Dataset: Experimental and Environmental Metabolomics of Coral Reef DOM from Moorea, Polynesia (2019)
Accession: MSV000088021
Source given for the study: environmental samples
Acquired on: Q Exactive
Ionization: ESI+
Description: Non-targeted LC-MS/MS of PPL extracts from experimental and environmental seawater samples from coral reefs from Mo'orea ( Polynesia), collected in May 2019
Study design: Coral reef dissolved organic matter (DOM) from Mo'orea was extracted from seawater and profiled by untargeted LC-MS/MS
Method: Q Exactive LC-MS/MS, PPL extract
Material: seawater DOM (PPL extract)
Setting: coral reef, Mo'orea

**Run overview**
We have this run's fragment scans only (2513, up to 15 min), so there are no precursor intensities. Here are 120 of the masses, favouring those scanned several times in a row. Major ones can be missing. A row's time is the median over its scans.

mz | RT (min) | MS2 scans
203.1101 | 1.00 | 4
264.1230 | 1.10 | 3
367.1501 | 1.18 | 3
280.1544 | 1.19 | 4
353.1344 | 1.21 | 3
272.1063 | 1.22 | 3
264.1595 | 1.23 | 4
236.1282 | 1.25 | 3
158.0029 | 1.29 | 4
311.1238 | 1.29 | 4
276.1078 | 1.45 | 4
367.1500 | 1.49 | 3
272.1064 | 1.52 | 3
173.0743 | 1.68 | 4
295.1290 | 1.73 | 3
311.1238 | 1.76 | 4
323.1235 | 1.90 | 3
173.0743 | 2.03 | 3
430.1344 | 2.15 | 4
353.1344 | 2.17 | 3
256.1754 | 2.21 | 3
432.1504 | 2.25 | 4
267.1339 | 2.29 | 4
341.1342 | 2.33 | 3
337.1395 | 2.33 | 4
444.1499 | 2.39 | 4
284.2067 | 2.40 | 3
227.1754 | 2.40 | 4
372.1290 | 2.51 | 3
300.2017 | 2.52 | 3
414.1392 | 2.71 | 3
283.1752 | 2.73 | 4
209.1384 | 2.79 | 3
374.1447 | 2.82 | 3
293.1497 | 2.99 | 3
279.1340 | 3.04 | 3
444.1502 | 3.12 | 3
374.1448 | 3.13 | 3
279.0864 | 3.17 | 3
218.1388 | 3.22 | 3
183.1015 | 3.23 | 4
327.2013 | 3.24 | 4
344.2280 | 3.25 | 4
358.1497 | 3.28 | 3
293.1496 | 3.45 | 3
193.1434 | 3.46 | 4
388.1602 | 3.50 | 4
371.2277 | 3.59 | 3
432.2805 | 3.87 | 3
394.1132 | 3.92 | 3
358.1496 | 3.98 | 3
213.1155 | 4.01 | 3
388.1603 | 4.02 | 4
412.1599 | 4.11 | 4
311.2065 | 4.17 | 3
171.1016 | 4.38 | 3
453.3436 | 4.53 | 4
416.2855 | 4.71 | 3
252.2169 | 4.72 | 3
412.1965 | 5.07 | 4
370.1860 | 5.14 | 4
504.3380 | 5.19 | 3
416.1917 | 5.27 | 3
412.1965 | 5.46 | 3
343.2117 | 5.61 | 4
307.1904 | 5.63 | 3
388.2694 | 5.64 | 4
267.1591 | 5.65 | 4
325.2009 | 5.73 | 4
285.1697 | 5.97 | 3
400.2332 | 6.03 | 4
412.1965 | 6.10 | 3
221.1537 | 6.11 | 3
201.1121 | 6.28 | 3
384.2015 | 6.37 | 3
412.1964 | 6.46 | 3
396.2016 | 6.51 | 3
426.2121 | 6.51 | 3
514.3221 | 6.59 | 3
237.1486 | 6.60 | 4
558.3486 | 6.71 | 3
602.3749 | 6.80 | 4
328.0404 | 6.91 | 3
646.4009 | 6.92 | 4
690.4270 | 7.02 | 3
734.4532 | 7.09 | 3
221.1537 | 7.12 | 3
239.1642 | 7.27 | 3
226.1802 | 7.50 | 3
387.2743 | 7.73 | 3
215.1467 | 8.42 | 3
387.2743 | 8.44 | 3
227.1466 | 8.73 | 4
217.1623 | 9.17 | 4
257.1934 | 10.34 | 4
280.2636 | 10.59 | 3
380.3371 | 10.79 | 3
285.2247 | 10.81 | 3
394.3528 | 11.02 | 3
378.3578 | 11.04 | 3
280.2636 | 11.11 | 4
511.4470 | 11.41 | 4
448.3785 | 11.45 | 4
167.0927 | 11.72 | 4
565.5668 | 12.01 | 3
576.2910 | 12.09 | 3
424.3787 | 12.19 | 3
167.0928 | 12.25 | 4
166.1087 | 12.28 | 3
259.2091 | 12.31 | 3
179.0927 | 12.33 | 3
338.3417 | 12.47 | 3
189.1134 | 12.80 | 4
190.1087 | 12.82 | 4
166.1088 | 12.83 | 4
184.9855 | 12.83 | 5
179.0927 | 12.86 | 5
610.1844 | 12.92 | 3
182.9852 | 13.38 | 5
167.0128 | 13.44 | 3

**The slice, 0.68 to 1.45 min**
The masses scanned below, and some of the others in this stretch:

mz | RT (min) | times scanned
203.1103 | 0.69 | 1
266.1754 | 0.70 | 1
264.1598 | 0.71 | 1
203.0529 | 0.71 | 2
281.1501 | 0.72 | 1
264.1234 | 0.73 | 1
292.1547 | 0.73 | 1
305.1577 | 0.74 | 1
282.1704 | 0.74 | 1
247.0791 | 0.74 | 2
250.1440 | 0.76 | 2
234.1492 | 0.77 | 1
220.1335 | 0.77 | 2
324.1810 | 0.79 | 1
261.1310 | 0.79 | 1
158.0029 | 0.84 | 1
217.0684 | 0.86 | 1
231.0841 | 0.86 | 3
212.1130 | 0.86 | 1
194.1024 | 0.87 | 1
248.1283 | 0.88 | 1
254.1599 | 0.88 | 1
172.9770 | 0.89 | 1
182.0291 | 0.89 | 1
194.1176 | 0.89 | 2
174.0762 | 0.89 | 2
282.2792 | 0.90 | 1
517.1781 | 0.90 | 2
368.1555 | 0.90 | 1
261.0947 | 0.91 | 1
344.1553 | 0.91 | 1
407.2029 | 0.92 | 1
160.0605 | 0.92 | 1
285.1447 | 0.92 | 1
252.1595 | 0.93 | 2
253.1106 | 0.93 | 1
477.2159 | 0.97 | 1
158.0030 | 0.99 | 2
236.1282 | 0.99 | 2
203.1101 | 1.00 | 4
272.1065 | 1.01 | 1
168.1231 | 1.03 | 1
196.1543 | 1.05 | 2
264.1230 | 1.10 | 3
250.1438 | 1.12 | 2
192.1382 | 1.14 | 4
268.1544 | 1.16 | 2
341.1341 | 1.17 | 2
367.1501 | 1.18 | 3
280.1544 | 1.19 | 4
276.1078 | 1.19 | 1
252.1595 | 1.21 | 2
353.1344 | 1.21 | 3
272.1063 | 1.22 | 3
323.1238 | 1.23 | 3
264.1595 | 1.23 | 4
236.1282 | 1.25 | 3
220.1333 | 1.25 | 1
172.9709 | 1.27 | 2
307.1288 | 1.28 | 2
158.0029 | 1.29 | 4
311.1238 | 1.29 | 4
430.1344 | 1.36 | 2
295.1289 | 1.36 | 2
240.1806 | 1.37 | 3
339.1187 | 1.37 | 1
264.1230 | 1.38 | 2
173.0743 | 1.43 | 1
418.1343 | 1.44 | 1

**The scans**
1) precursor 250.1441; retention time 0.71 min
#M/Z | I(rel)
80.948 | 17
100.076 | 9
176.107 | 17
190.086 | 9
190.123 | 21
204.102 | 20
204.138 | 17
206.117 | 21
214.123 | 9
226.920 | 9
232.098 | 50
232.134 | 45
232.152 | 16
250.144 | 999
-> Composition C14H20NO3+; not identified further.
Fragment ions: 100.076 C5H10NO+; 176.107 C11H14NO+ (loss of C3H6O2); 190.086 C11H12NO2+ (loss of C3H8O); 190.123 C12H16NO+ (loss of C2H4O2); 204.102 C12H14NO2+ (loss of C2H6O); 204.138 C13H18NO+ (loss of CH2O2); 206.117 C12H16NO2+ (loss of C2H4O); 214.123 C14H16NO+ (loss of 2 H2O); 232.134 C14H18NO2+ (loss of H2O); 250.144 precursor

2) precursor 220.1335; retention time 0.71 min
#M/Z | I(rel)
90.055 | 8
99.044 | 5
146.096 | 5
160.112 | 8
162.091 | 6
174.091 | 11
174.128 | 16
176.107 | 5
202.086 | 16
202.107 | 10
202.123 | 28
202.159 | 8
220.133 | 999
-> Likely formula C13H17NO2 ([M+H]+, ion C13H18NO2+).
Fragment ions: 90.055 C3H8NO2+; 99.044 C5H7O2+; 146.096 C10H12N+ (loss of C3H6O2); 160.112 C11H14N+ (loss of C2H4O2); 162.091 C10H12NO+ (loss of C3H6O); 174.091 C11H12NO+ (loss of C2H6O); 174.128 C12H16N+ (loss of CH2O2); 176.107 C11H14NO+ (loss of C2H4O); 202.123 C13H16NO+ (loss of H2O); 220.133 precursor
Possible structures for C13H17NO2 [M+H]+ (probability): Dihydrosecurinine, O=C1CC2=CCC3CC2(O1)C1CCCCN31, p=14%; other, p=86%

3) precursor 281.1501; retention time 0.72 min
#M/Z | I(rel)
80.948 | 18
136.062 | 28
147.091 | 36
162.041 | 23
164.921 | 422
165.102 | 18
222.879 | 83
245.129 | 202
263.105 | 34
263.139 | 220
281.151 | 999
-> Composition C14H21N2O4+; not identified further. This scan alone may not settle the call.

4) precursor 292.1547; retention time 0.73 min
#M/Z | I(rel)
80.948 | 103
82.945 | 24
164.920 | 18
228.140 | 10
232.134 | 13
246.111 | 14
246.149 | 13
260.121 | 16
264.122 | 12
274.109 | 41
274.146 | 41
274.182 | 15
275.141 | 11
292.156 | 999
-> Tentative composition C16H22NO4+. This scan alone may not settle the call.

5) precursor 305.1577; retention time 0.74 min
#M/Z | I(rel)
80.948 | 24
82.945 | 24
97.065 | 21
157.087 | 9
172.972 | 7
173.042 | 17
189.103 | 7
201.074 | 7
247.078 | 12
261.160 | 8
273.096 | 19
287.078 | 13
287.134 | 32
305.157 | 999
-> Tentative composition C12H26NaO7+. Another ion of the same compound would help confirm this.

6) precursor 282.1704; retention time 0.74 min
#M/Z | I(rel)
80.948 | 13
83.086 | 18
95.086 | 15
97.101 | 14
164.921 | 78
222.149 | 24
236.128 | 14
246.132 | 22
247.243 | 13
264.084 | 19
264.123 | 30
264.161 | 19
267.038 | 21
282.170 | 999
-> Tentative composition C15H24NO4+. This scan alone may not settle the call.

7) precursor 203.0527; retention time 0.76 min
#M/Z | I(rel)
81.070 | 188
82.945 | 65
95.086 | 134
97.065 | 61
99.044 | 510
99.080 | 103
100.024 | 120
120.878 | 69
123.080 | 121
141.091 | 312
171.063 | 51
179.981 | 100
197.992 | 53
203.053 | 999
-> Tentative composition C6H12NaO6+.

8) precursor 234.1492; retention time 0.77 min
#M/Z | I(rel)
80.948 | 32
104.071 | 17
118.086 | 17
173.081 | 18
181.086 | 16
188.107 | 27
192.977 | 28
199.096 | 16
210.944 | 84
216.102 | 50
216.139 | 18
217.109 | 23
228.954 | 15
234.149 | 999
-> Tentative composition C14H20NO2+. This scan alone may not settle the call.

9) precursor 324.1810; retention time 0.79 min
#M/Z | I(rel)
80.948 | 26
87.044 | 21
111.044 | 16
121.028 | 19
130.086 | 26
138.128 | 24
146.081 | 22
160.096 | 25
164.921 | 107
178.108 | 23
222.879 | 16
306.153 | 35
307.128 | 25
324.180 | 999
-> Tentative composition C17H26NO5+. This scan alone may not settle the call.
Fragment ions: 87.044 C4H7O2+; 111.044 C6H7O2+; 121.028 C7H5O2+; 160.096 C7H14NO3+; 178.108 C7H16NO4+; 324.180 precursor

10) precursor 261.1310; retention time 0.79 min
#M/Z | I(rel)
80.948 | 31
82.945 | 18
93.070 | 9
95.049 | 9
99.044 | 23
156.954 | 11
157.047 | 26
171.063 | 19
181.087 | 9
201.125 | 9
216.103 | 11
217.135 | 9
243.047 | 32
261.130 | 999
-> Tentative composition C10H22NaO6+. This scan alone may not settle the call.

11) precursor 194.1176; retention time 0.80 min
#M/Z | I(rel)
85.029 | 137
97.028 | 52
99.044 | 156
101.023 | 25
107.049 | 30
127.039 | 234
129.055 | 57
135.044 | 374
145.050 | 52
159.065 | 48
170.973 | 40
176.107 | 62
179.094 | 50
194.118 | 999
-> Neutral losses: H2O to 176.107, C3H9N to 135.044. Small ions: 107.049 C7H7O+, 99.044 C5H7O2+, 97.028 C5H5O2+, 85.029 C4H5O2+. No confident formula. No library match.

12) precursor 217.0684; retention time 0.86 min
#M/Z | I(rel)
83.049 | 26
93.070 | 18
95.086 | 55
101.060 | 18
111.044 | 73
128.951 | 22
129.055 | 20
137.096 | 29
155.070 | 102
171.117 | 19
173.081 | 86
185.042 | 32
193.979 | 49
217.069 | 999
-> Tentative composition C7H14NaO6+. This scan alone may not settle the call.

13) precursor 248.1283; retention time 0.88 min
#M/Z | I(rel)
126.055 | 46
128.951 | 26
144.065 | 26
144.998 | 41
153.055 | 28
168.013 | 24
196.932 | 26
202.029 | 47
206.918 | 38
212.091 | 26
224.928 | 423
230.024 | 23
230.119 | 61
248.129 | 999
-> Tentative composition C14H18NO3+.

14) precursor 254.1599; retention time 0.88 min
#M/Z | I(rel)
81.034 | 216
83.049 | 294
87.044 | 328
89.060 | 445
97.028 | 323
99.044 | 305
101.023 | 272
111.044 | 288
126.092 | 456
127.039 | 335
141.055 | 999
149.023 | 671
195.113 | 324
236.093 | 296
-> Composition C10H24NO6+; not identified further. This scan alone may not settle the call.
Fragment ions: 81.034 C5H5O+; 83.049 C5H7O+; 87.044 C4H7O2+; 89.060 C4H9O2+; 97.028 C5H5O2+; 99.044 C5H7O2+; 101.023 C4H5O3+; 111.044 C6H7O2+; 127.039 C6H7O3+; 141.055 C7H9O3+

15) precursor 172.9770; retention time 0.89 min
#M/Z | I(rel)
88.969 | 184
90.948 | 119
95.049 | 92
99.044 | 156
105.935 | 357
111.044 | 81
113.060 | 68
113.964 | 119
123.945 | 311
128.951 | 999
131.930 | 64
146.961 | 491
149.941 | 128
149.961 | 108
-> Reads as inorganic or metal-containing ion.

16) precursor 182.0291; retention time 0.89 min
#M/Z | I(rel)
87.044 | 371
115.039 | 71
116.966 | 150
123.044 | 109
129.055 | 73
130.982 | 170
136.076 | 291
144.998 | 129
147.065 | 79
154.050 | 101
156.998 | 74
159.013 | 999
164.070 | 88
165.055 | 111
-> Reads as inorganic or metal-containing ion. This scan alone may not settle the call.

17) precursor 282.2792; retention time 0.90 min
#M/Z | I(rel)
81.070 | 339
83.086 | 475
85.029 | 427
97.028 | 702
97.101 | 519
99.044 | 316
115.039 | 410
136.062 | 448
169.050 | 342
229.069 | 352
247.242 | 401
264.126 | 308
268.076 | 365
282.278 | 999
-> Tentative composition C18H36NO+.

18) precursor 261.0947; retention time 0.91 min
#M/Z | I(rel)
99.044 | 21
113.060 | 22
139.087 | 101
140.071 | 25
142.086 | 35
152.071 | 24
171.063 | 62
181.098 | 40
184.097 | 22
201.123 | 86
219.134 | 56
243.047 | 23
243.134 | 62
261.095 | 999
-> Small ions: 152.071 C8H10NO2+, 142.086 C7H12NO2+, 140.071 C7H10NO2+, 139.087 C7H11N2O+, 99.044 C5H7O2+. No confident formula. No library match.

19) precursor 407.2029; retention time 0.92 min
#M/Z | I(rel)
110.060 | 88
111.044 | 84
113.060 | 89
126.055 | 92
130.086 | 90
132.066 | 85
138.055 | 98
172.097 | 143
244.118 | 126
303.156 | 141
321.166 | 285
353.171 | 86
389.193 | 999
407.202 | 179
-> Neutral losses: H2O to 389.193. Tentative formulas, best first: C17H31N2O9+ 0.81. Top candidate: [M+H]+ of C17H30N2O9. Assuming C17H31N2O9+: fragment formulas: 389.193 C17H29N2O8+, 353.171 C17H25N2O6+, 321.166 C13H25N2O7+, 244.118 C11H18NO5+, 172.097 C8H14NO3+, 138.055 C7H8NO2+, 132.066 C5H10NO3+, 130.086 C6H12NO2+, 126.055 C6H8NO2+, 113.060 C6H9O2+, 111.044 C6H7O2+, 110.060 C6H8NO+. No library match.

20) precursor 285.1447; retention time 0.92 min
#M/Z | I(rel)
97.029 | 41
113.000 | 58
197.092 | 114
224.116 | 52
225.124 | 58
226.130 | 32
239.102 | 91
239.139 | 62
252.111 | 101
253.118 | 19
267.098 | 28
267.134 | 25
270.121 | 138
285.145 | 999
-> [M+H]+ of C13H20N2O5, probably Palythene, CC=CNC1=C(OC)C(=NCC(=O)O)CC(O)(CO)C1.
Fragment ions: 97.029 C5H5O2+; 197.092 C9H13N2O3+ (loss of C4H8O2); 224.116 C11H16N2O3+•; 225.124 C11H17N2O3+ (piece *N=C1CC(O)(CO)CC(NC=CC)=C1OC); 239.102 C11H15N2O4+ (loss of C2H6O); 239.139 C12H19N2O3+ (loss of CH2O2); 252.111 C12H16N2O4+•; 253.118 C12H17N2O4+ (loss of CH4O); 267.134 C13H19N2O4+ (loss of H2O); 270.121 C12H18N2O5+•; 285.145 precursor
Possible structures for C13H20N2O5 [M+H]+ (probability): Palythene, CC=CNC1=C(OC)C(=NCC(=O)O)CC(O)(CO)C1, p=73%; other, p=27%

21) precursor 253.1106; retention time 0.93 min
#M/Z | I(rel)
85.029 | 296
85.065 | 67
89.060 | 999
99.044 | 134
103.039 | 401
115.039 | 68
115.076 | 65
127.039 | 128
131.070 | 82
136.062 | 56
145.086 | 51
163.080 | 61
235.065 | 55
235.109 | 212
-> Small ions: 145.086 C7H13O3+, 131.070 C6H11O3+, 115.076 C6H11O2+, 103.039 C4H7O3+, 89.060 C4H9O2+, 85.065 C5H9O+. Commonly read as 89.060 (polyethylene glycol unit), though other structures fit. Tentative formulas, best first: C10H21O5S+ 0.13. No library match.

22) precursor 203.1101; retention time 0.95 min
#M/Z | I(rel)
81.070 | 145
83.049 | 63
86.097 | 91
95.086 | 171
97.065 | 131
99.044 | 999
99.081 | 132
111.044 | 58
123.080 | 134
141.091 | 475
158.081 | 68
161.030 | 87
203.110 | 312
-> Tentative composition C10H19O2S+.
Fragment ions: 81.070 C6H9+; 83.049 C5H7O+; 95.086 C7H11+; 97.065 C6H9O+; 99.044 C5H7O2+; 99.081 C6H11O+; 111.044 C6H7O2+; 123.080 C8H11O+; 141.091 C8H13O2+ (loss of C2H6S); 203.110 precursor

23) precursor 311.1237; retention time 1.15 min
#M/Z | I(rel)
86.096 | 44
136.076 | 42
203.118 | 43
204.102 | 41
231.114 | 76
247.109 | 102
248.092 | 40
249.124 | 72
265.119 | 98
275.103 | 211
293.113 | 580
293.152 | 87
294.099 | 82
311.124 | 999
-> Likely formula C14H18N2O6 ([M+H]+, ion C14H19N2O6+).
Fragment ions: 86.096 C5H12N+; 136.076 C8H10NO+; 203.118 C12H15N2O+; 204.102 C12H14NO2+; 248.092 C13H14NO4+ (loss of CH5NO2); 249.124 C13H17N2O3+ (loss of CH2O3); 265.119 C13H17N2O4+ (loss of CH2O2); 275.103 C14H15N2O4+ (loss of 2 H2O); 293.113 C14H17N2O5+ (loss of H2O); 311.124 precursor

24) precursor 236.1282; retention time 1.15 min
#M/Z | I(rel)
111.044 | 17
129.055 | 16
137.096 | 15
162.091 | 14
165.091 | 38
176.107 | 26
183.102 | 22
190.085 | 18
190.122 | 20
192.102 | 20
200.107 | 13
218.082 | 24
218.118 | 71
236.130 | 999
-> Likely formula C13H17NO3 ([M+H]+, ion C13H18NO3+).
Fragment ions: 111.044 C6H7O2+; 129.055 C6H9O3+; 137.096 C9H13O+ (loss of C4H5NO2); 162.091 C10H12NO+ (loss of C3H6O2); 165.091 C10H13O2+ (loss of C3H5NO); 176.107 C11H14NO+ (loss of C2H4O2); 183.102 C10H15O3+ (loss of C3H3N); 190.085 C11H12NO2+ (loss of C2H6O); 190.122 C12H16NO+ (loss of CH2O2); 192.102 C11H14NO2+ (loss of C2H4O); 200.107 C13H14NO+ (loss of 2 H2O); 218.118 C13H16NO2+ (loss of H2O); 236.130 precursor

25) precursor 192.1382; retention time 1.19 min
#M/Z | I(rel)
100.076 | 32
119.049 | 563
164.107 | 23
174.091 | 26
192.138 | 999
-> Composition C12H18NO+; not identified further.
Fragment ions: 100.076 C5H10NO+ (loss of C7H8); 119.049 C8H7O+ (loss of C4H11N); 164.107 C10H14NO+ (loss of C2H4); 192.138 precursor

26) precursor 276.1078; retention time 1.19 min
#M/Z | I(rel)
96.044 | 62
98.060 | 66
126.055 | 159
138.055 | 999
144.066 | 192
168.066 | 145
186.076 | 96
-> Composition C11H18NO7+; not identified further.
Fragment ions: 96.044 C5H6NO+; 98.060 C5H8NO+; 126.055 C6H8NO2+; 138.055 C7H8NO2+; 144.066 C6H10NO3+; 168.066 C8H10NO3+; 186.076 C8H12NO4+ (loss of C3H6O3)

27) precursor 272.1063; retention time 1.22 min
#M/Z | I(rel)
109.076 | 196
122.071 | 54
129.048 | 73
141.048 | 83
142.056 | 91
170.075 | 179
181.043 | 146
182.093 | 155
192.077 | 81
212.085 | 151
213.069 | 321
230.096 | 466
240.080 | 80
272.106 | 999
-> Likely formula C11H17N3O3S ([M+H]+, ion C11H18N3O3S+).
Fragment ions: 109.076 C6H9N2+; 122.071 C6H8N3+; 129.048 C5H9N2S+; 141.048 C6H9N2S+; 170.075 C7H12N3S+; 181.043 C8H9N2OS+ (loss of C3H9NO2); 182.093 C8H12N3O2+ (loss of C3H6OS); 192.077 C9H10N3O2+; 212.085 C9H14N3OS+ (loss of C2H4O2); 213.069 C9H13N2O2S+ (loss of C2H5NO); 230.096 C9H16N3O2S+ (loss of C2H2O); 240.080 C10H14N3O2S+ (loss of CH4O); 272.106 precursor
Possible structures for C11H17N3O3S [M+H]+ (probability): COC(=O)C(Cc1c(SC)ncn1C)NC(C)=O (in silico), p=11%; other, p=89%

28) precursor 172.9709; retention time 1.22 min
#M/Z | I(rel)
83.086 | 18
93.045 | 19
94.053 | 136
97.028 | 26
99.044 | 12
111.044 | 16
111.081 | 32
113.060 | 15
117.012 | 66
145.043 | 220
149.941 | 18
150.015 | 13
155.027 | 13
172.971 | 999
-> Composition C5H6BrN2+; not identified further. This scan alone may not settle the call.

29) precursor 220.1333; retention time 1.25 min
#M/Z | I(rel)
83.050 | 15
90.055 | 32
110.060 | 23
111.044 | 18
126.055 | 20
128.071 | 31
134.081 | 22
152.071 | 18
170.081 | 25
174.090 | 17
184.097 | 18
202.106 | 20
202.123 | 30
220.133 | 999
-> Composition C13H18NO2+; not identified further.
Fragment ions: 83.050 C5H7O+; 90.055 C3H8NO2+; 110.060 C6H8NO+; 111.044 C6H7O2+; 126.055 C6H8NO2+ (loss of C7H10); 128.071 C6H10NO2+ (loss of C7H8); 152.071 C8H10NO2+ (loss of C5H8); 202.123 C13H16NO+ (loss of H2O); 220.133 precursor

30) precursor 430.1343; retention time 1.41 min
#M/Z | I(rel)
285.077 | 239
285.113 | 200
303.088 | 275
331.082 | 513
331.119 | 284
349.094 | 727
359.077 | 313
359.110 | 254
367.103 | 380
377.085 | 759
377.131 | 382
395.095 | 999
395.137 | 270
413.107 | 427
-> Composition C18H24NO11+; not identified further.

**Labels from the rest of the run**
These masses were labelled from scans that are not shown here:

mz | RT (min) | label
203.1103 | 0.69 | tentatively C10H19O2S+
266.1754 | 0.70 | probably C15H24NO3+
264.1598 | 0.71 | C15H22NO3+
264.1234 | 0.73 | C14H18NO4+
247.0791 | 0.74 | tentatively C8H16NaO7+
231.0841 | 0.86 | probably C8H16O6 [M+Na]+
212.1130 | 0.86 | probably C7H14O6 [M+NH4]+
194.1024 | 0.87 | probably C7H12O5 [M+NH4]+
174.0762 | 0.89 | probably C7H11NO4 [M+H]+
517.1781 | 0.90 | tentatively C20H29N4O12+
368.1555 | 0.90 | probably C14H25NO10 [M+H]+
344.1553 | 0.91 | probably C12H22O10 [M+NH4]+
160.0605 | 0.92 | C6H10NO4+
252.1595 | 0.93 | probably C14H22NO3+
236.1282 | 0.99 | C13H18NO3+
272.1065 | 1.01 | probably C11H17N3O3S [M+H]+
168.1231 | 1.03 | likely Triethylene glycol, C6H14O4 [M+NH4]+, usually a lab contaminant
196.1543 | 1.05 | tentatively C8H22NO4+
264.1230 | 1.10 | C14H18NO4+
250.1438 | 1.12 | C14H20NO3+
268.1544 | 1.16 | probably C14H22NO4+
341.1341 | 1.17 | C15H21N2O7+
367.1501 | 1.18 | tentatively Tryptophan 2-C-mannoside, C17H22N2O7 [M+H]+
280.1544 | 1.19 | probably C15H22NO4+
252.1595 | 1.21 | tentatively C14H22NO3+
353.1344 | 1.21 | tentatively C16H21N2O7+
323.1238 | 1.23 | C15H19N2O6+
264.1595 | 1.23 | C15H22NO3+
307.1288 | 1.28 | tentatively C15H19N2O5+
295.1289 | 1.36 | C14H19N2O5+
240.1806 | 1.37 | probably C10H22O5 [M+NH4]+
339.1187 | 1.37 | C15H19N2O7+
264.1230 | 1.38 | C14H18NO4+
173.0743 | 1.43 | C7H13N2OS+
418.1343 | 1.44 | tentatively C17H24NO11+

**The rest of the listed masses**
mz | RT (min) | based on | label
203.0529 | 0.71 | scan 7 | tentatively C6H12NaO6+
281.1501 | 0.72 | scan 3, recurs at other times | probably C14H21N2O4+ (perhaps background, or a peak's tail)
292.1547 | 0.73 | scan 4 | tentatively C16H22NO4+
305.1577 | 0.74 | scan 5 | tentatively C12H26NaO7+
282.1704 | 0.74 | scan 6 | tentatively C15H24NO4+
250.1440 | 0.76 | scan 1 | C14H20NO3+
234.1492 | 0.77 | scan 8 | tentatively C14H20NO2+
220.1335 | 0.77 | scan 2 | probably C13H17NO2 [M+H]+
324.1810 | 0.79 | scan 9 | tentatively C17H26NO5+
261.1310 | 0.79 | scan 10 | tentatively C10H22NaO6+
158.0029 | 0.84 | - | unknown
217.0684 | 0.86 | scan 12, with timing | probably [M+Na]+ of the molecule that gives 212.1130 (C7H14O6)
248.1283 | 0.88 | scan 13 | tentatively C14H18NO3+
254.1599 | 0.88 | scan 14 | probably C10H24NO6+
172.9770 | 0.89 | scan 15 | probably an inorganic or metal-containing ion
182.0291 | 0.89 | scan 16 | probably an inorganic or metal-containing ion
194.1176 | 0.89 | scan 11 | unknown
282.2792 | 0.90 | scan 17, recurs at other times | tentatively C18H36NO+ (perhaps background, or a peak's tail)
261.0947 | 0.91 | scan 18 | unknown
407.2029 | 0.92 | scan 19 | unknown
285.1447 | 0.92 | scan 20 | likely Palythene, C13H20N2O5 [M+H]+
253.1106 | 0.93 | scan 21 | unknown
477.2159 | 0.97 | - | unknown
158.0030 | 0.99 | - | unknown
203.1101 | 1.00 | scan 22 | tentatively C10H19O2S+
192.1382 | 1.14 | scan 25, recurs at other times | C12H18NO+ (perhaps background, or a peak's tail)
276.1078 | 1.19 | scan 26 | C11H18NO7+
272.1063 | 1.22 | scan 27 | probably C11H17N3O3S [M+H]+
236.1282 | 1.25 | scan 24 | probably C13H17NO3 [M+H]+
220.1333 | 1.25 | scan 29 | C13H18NO2+
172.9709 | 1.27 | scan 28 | probably C5H6BrN2+
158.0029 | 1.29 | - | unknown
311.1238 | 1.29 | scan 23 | probably C14H18N2O6 [M+H]+
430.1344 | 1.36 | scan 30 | probably C18H24NO11+

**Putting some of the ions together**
- At 0.86 min, 2 masses probably come from one molecule, C7H14O6: 212.1130 [M+NH4]+ and 217.0684 [M+Na]+.